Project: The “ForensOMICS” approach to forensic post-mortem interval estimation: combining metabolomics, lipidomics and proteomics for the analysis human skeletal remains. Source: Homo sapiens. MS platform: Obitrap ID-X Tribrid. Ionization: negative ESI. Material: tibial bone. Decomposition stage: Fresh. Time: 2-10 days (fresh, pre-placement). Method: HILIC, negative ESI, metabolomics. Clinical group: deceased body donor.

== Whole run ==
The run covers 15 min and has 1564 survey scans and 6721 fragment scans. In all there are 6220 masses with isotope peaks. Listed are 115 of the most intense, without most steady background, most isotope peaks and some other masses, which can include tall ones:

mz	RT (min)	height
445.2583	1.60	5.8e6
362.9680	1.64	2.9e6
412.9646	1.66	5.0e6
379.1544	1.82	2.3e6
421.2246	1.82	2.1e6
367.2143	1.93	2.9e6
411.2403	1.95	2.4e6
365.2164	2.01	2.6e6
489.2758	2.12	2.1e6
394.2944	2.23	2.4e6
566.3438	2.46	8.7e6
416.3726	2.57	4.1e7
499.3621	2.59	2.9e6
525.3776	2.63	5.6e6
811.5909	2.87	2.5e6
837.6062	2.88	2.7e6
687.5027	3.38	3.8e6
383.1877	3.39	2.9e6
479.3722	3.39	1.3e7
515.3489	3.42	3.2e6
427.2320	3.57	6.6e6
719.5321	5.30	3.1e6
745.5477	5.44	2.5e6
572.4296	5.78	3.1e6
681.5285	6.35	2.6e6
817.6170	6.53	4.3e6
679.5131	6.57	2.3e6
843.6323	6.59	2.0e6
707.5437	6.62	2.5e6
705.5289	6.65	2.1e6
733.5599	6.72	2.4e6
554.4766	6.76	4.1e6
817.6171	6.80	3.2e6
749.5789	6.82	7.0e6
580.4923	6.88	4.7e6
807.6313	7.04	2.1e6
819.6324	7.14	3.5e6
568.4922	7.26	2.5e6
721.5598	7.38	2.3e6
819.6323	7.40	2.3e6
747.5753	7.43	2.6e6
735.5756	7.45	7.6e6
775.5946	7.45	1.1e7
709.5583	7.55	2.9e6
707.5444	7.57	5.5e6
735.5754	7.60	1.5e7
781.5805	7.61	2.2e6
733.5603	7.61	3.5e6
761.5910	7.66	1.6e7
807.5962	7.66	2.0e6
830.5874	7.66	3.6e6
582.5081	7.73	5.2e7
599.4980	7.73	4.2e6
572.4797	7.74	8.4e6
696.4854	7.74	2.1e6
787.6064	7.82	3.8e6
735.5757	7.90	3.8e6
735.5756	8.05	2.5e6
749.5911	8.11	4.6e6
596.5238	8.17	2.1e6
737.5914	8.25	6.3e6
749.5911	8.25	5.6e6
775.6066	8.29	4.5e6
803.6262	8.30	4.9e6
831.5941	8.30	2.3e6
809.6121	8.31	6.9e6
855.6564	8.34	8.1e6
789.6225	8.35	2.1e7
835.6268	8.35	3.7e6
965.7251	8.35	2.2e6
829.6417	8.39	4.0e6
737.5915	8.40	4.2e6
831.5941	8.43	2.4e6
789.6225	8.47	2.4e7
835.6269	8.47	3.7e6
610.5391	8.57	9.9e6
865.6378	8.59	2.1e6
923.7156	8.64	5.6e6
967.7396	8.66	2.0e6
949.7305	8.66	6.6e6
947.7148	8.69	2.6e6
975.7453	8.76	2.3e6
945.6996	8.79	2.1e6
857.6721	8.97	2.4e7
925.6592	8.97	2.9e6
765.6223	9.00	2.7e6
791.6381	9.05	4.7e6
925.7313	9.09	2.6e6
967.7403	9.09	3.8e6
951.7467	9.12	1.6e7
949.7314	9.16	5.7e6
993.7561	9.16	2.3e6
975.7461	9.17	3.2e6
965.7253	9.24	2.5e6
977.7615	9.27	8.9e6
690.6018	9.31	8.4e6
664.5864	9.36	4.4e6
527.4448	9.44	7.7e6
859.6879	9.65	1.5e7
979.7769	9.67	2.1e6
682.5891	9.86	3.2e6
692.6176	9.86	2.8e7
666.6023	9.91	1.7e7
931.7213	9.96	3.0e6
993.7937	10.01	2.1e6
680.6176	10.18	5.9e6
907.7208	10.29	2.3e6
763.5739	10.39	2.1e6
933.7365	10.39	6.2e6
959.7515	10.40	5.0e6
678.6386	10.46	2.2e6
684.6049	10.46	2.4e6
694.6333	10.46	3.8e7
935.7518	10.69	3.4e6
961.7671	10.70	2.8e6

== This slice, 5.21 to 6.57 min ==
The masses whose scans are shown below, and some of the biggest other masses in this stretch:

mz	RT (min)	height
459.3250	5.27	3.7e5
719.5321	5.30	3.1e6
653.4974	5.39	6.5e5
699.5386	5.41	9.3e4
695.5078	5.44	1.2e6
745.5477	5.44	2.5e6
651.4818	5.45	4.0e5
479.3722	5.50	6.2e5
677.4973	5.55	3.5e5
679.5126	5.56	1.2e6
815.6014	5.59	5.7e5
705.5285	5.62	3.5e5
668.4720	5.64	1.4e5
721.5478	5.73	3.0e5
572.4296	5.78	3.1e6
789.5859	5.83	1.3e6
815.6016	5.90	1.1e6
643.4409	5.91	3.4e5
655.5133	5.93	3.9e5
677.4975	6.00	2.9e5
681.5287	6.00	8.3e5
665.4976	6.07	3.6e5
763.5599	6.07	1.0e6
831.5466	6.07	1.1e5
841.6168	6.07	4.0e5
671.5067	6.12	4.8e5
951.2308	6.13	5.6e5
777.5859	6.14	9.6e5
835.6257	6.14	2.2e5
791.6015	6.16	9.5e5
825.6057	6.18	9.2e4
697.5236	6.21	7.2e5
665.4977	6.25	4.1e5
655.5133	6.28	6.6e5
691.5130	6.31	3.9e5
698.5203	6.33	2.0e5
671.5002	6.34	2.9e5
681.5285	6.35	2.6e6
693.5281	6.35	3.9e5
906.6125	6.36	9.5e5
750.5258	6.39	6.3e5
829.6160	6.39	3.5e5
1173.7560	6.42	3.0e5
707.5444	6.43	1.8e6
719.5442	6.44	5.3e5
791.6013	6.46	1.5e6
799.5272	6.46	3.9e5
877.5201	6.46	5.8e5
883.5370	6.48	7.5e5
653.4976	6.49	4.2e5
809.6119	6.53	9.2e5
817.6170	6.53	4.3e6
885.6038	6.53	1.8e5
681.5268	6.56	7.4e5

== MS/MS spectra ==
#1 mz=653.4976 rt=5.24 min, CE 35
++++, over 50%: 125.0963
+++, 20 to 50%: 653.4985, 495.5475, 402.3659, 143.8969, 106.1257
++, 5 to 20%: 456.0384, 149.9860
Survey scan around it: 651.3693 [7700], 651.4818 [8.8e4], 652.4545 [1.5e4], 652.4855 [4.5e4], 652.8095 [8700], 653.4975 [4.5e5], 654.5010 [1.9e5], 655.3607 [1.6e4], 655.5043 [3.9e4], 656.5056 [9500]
Ion formula probably C38H69O8-. A better scan would help confirm this. Confidence 0.83.
Assigned peaks: 125.0963 = C8H13O- | 653.4985 = precursor

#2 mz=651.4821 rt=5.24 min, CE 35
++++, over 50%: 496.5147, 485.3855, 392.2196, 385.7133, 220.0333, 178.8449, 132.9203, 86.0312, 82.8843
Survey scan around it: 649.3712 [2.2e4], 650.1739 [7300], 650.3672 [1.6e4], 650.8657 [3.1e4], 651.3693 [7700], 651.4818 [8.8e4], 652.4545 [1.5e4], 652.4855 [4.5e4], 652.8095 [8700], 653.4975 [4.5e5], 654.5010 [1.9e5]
The ion is C38H67O8-. A better scan would help confirm this. Some main peaks are unassigned, so the spectrum may be mixed.

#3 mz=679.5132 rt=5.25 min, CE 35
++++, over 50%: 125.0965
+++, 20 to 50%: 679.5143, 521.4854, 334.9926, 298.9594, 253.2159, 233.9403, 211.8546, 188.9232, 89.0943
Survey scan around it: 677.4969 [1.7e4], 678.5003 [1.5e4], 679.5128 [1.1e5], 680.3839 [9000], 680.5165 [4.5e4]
Ion formula probably C40H71O8-. A better scan would help confirm this. Some main peaks are unassigned, so the spectrum may be mixed.

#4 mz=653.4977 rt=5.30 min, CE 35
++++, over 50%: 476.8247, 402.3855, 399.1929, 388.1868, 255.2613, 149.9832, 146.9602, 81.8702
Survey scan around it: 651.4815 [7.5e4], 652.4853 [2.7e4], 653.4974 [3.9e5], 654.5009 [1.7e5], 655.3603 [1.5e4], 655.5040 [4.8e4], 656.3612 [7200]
Ion formula probably C38H69O8-. A better scan would help confirm this. Some main peaks are unassigned, so the spectrum may be mixed.

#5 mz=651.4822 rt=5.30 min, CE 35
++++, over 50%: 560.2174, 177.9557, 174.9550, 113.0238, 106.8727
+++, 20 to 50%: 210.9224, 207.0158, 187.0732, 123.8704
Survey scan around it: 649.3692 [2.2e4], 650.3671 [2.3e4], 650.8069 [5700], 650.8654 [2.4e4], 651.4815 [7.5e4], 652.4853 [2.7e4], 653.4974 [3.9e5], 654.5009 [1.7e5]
The ion is C38H67O8-. A better scan would help confirm this. Some main peaks are unassigned, so the spectrum may be mixed.

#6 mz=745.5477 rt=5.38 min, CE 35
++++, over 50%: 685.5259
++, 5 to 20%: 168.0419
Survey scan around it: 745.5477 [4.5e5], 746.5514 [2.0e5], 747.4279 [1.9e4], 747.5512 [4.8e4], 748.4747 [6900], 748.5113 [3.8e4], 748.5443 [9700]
The ion is C40H78N2O8P-. Confidence 0.99. Likely class: Sphingolipids.
Assigned peaks: 168.0419 = C4H11NO4P- | 685.5259 = C38H74N2O6P- (loss of C2H4O2)

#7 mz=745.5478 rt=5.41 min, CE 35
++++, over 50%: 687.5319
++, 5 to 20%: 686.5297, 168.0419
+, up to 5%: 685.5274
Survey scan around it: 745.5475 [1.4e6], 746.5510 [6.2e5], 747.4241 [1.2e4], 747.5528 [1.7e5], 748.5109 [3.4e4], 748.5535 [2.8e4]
C40H78N2O8P-; most likely C39H77N2O6P as [M+HCOO]-. No structure assigned. Confidence 0.96.
Assigned peaks: 168.0419 = C4H11NO4P- | 685.5274 = C38H74N2O6P- (loss of C2H4O2) | 687.5319 = C39H76O7P- (loss of CH2N2O)

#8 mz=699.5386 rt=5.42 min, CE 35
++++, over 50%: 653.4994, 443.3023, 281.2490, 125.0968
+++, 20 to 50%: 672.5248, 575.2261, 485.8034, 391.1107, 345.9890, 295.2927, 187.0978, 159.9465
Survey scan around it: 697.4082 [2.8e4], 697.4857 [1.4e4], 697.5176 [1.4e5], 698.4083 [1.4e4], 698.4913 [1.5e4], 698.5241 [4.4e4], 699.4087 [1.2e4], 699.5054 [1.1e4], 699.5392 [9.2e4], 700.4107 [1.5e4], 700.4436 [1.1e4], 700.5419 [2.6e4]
Likely the lipid SM 34:2;O2 (C39H77N2O6P, [M-H]-). This ion alone may not settle the call. Confidence 0.81.
Assigned peaks: 125.0968 = C8H13O- | 281.2490 = C18H33O2- | 443.3023 = C23H44N2O4P- | 653.4994 = C37H70N2O5P- (loss of C2H6O) | 672.5248 = C38H75NO6P- (loss of HCN)

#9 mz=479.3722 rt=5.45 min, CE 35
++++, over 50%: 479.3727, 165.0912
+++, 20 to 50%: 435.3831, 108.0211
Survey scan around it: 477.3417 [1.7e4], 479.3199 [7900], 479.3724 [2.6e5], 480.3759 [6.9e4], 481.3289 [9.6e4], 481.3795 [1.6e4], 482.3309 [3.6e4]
The ion is C29H51O5-. Confidence 0.99.
Assigned peaks: 165.0912 = C10H13O2- | 435.3831 = C28H51O3- (loss of CO2) | 479.3727 = precursor

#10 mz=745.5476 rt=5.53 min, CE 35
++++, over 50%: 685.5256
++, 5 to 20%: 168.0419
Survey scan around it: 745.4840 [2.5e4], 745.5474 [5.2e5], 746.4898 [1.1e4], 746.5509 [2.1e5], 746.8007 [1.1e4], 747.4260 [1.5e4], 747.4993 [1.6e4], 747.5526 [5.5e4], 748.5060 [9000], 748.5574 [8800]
Lipid SM 34:2;O2 (C39H77N2O6P, [M+HCOO]-); chains and positions are not fixed. Confidence 0.98.
Assigned peaks: 168.0419 = C4H11NO4P- | 685.5256 = C38H74N2O6P- (loss of C2H4O2)

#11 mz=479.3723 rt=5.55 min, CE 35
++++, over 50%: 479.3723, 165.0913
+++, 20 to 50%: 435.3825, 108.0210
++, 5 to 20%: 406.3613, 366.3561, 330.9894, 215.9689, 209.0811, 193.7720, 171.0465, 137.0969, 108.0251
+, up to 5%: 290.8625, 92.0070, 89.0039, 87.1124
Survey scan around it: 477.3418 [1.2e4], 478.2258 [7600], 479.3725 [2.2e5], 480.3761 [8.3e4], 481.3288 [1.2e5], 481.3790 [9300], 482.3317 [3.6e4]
The ion is C29H51O5-. Confidence 0.99.
Assigned peaks: 137.0969 = C9H13O- | 165.0913 = C10H13O2- | 209.0811 = C11H13O4- | 435.3825 = C28H51O3- (loss of CO2) | 479.3723 = precursor

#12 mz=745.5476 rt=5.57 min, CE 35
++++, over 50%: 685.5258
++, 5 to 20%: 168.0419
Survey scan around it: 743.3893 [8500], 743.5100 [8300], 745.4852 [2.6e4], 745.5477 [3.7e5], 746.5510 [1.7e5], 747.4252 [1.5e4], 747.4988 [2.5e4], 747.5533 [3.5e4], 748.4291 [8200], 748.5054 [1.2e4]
Fragments are those of a sphingomyelin. Mass fits SM 34:2;O2, C39H77N2O6P, as [M+HCOO]-.
Assigned peaks: 168.0419 = C4H11NO4P- | 685.5258 = C38H74N2O6P- (loss of C2H4O2)

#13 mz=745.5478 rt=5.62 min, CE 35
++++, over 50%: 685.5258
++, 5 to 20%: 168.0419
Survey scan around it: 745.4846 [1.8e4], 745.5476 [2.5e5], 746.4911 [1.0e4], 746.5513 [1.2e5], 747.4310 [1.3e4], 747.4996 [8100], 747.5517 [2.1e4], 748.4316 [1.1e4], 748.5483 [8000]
sphingomyelin; SM 34:2;O2; C39H77N2O6P; [M+HCOO]-.
Assigned peaks: 168.0419 = C4H11NO4P- | 685.5258 = C38H74N2O6P- (loss of C2H4O2)

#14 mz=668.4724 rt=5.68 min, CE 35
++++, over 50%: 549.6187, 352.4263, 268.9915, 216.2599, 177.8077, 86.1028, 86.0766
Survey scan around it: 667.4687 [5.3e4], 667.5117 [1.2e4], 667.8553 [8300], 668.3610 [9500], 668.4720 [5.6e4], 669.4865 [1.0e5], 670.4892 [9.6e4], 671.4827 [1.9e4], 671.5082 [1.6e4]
Ion formula probably C37H66NO9-. This ion alone may not settle the call. Some main peaks are unassigned, so the spectrum may be mixed.

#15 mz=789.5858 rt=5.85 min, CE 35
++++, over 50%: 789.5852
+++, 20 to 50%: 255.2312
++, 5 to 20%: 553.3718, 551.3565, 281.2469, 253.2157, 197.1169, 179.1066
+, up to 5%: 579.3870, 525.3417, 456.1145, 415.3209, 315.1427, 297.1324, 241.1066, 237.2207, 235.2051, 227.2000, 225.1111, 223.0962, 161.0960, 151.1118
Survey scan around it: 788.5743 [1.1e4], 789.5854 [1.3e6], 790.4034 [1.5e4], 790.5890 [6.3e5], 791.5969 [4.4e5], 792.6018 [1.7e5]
Ion formula probably C47H81O9-.
Assigned peaks: 151.1118 = C10H15O- | 161.0960 = C11H13O- | 179.1066 = C11H15O2- | 197.1169 = C11H17O3- | 223.0962 = C12H15O4- | 225.1111 = C12H17O4- | 227.2000 = C14H27O2- | 235.2051 = C16H27O- | 237.2207 = C16H29O- | 241.1066 = C12H17O5- | 253.2157 = C16H29O2- | 255.2312 = C16H31O2- | 281.2469 = C18H33O2- | 297.1324 = C15H21O6- | 315.1427 = C15H23O7- | 415.3209 = C27H43O3- | 525.3417 = C29H49O8- | 551.3565 = C31H51O8- | 553.3718 = C31H53O8- | 579.3870 = C33H55O8- | 789.5852 = precursor

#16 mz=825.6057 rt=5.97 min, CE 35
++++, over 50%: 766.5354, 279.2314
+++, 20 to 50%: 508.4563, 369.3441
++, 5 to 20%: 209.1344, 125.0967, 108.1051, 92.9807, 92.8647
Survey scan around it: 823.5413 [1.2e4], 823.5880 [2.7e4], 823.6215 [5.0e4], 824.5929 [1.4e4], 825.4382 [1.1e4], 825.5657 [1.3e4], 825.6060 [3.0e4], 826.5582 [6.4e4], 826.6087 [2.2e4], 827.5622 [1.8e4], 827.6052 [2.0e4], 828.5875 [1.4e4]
Ion formula probably C47H85O11-. This ion alone may not settle the call.

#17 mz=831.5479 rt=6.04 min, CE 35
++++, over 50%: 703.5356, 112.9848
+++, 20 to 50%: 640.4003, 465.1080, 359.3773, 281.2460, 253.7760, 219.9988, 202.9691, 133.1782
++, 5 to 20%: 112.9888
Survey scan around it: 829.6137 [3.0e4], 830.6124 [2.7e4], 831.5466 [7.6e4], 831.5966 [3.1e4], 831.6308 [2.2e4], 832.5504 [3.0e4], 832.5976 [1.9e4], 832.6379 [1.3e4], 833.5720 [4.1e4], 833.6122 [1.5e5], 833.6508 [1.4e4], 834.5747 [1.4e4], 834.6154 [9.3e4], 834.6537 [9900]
Ion formula probably C41H81N2NaO11P-. This ion alone may not settle the call. Confidence 0.59.
Assigned peaks: 112.9848 = C2H2NaO4-

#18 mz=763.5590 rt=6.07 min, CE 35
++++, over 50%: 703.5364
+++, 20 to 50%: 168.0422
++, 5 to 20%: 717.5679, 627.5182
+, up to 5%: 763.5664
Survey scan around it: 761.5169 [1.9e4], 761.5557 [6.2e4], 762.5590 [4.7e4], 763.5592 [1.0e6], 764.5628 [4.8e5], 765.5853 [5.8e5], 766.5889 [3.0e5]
Likely the lipid SM 34:1;O3 (C39H79N2O7P, [M+HCOO]-). A better scan would help confirm this. Confidence 0.72.
Assigned peaks: 168.0422 = C4H11NO4P- | 703.5364 = C38H76N2O7P- (loss of C2H4O2)

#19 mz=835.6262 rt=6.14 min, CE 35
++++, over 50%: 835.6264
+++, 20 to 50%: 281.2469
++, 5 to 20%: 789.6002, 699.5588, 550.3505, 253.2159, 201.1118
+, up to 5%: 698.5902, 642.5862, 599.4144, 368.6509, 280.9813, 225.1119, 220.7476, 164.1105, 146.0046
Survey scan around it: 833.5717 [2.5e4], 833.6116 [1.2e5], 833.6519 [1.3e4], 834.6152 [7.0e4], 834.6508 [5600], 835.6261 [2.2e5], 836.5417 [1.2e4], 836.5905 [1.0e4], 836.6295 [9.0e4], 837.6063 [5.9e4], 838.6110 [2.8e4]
Ion formula probably C49H87O10-. This ion alone may not settle the call. Confidence 0.62.
Assigned peaks: 201.1118 = C10H17O4- | 225.1119 = C12H17O4- | 253.2159 = C16H29O2- | 281.2469 = C18H33O2- | 599.4144 = C33H59O9- | 699.5588 = C44H75O6- | 835.6264 = precursor

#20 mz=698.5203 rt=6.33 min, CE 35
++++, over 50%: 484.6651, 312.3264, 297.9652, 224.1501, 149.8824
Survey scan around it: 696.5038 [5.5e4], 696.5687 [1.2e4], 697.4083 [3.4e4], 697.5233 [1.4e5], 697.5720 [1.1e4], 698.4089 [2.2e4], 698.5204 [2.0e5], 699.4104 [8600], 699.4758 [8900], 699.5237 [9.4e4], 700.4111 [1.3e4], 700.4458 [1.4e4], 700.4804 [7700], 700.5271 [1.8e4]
Reads as inorganic or metal-containing ion. Confidence 0.65.

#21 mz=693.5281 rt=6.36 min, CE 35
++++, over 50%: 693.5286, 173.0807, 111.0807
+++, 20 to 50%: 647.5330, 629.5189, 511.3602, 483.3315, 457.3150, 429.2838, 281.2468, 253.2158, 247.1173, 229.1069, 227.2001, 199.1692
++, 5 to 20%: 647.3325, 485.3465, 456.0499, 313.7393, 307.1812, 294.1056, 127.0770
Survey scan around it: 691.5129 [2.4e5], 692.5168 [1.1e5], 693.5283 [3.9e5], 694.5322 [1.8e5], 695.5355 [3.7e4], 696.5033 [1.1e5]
Ion formula probably C41H73O8-.
Assigned peaks: 111.0807 = C7H11O- | 127.0770 = C7H11O2- | 173.0807 = C8H13O4- | 199.1692 = C12H23O2- | 227.2001 = C14H27O2- | 229.1069 = C11H17O5- | 247.1173 = C11H19O6- | 253.2158 = C16H29O2- | 281.2468 = C18H33O2- | 429.2838 = C23H41O7- | 457.3150 = C25H45O7- | 483.3315 = C27H47O7- | 485.3465 = C27H49O7- | 511.3602 = C29H51O7- | 693.5286 = precursor

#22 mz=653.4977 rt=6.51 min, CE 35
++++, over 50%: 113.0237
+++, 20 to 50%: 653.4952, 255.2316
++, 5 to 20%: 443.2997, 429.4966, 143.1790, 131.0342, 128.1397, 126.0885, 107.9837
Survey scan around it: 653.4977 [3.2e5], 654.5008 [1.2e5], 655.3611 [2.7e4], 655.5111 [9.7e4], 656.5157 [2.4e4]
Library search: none. Candidate ion formulas, none certain: C38H69O8- 0.81. Under C38H69O8-: fragments: 443.2997 C24H43O7-, 255.2316 C16H31O2-, 143.1790 C10H23-, 131.0342 C5H7O4-, 113.0237 C5H5O3-.

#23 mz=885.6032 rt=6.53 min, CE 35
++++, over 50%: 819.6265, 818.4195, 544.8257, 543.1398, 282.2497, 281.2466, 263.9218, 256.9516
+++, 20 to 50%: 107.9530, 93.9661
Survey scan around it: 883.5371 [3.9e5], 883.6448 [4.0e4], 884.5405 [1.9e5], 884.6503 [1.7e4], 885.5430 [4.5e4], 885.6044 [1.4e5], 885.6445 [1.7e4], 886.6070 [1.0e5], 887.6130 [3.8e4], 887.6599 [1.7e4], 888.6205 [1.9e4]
Ion formula probably C50H86NaO11-. This ion alone may not settle the call. Some main peaks are unassigned, so the spectrum may be mixed.

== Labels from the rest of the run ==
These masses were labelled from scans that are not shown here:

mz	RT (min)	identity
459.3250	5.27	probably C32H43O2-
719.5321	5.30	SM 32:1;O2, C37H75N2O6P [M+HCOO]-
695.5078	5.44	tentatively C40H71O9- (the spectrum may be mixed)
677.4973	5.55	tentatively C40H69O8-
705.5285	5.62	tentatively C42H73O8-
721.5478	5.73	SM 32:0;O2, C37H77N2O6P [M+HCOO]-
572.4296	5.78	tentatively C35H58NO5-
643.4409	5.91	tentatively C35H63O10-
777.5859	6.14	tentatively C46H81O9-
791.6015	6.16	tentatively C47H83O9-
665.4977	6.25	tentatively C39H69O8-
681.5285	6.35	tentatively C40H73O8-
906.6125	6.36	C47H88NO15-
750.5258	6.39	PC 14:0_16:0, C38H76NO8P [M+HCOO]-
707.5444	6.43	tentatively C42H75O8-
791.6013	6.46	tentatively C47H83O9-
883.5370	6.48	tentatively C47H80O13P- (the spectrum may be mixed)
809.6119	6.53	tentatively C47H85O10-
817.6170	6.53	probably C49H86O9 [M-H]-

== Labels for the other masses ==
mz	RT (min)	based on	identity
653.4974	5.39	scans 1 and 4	tentatively C38H69O8-
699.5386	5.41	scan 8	likely SM 34:2;O2, C39H77N2O6P [M-H]-
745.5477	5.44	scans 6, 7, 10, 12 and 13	SM 34:2;O2, C39H77N2O6P [M+HCOO]-
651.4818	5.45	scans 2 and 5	probably C38H67O8- (the spectrum may be mixed)
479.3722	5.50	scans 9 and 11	C29H51O5-
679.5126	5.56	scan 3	tentatively C40H71O8- (the spectrum may be mixed)
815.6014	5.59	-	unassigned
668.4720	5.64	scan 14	tentatively C37H66NO9- (the spectrum may be mixed)
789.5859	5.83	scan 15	tentatively C47H81O9-
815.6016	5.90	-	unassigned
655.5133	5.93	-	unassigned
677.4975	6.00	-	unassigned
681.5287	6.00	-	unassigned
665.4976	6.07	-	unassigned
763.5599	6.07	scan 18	likely SM 34:1;O3, C39H79N2O7P [M+HCOO]-
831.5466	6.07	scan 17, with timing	probably [M+HCOO+HCOONa]- of the molecule that gives 763.5599 (likely SM 34:1;O3)
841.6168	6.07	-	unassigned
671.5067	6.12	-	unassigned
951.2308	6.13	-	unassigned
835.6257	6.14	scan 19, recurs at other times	tentatively C49H87O10- (perhaps background, or a peak's tail)
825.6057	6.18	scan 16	tentatively C47H85O11-
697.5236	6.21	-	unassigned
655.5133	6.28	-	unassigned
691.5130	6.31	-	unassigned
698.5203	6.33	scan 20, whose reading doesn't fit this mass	unassigned
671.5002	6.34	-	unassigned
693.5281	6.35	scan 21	tentatively C41H73O8-
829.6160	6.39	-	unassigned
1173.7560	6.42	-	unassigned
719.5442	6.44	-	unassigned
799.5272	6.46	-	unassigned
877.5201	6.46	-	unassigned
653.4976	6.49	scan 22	unassigned
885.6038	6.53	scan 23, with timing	probably [M-H+HCOONa]- of the molecule that gives 817.6170 (C49H86O9)
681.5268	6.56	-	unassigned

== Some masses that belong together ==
- At 6.07 min, 2 masses probably come from one molecule, likely SM 34:1;O3 (C39H79N2O7P): 763.5599 [M+HCOO]- and 831.5466 [M+HCOO+HCOONa]-.
- At 6.53 min, 2 masses probably come from one molecule, C49H86O9: 817.6170 [M-H]- and 885.6038 [M-H+HCOONa]-.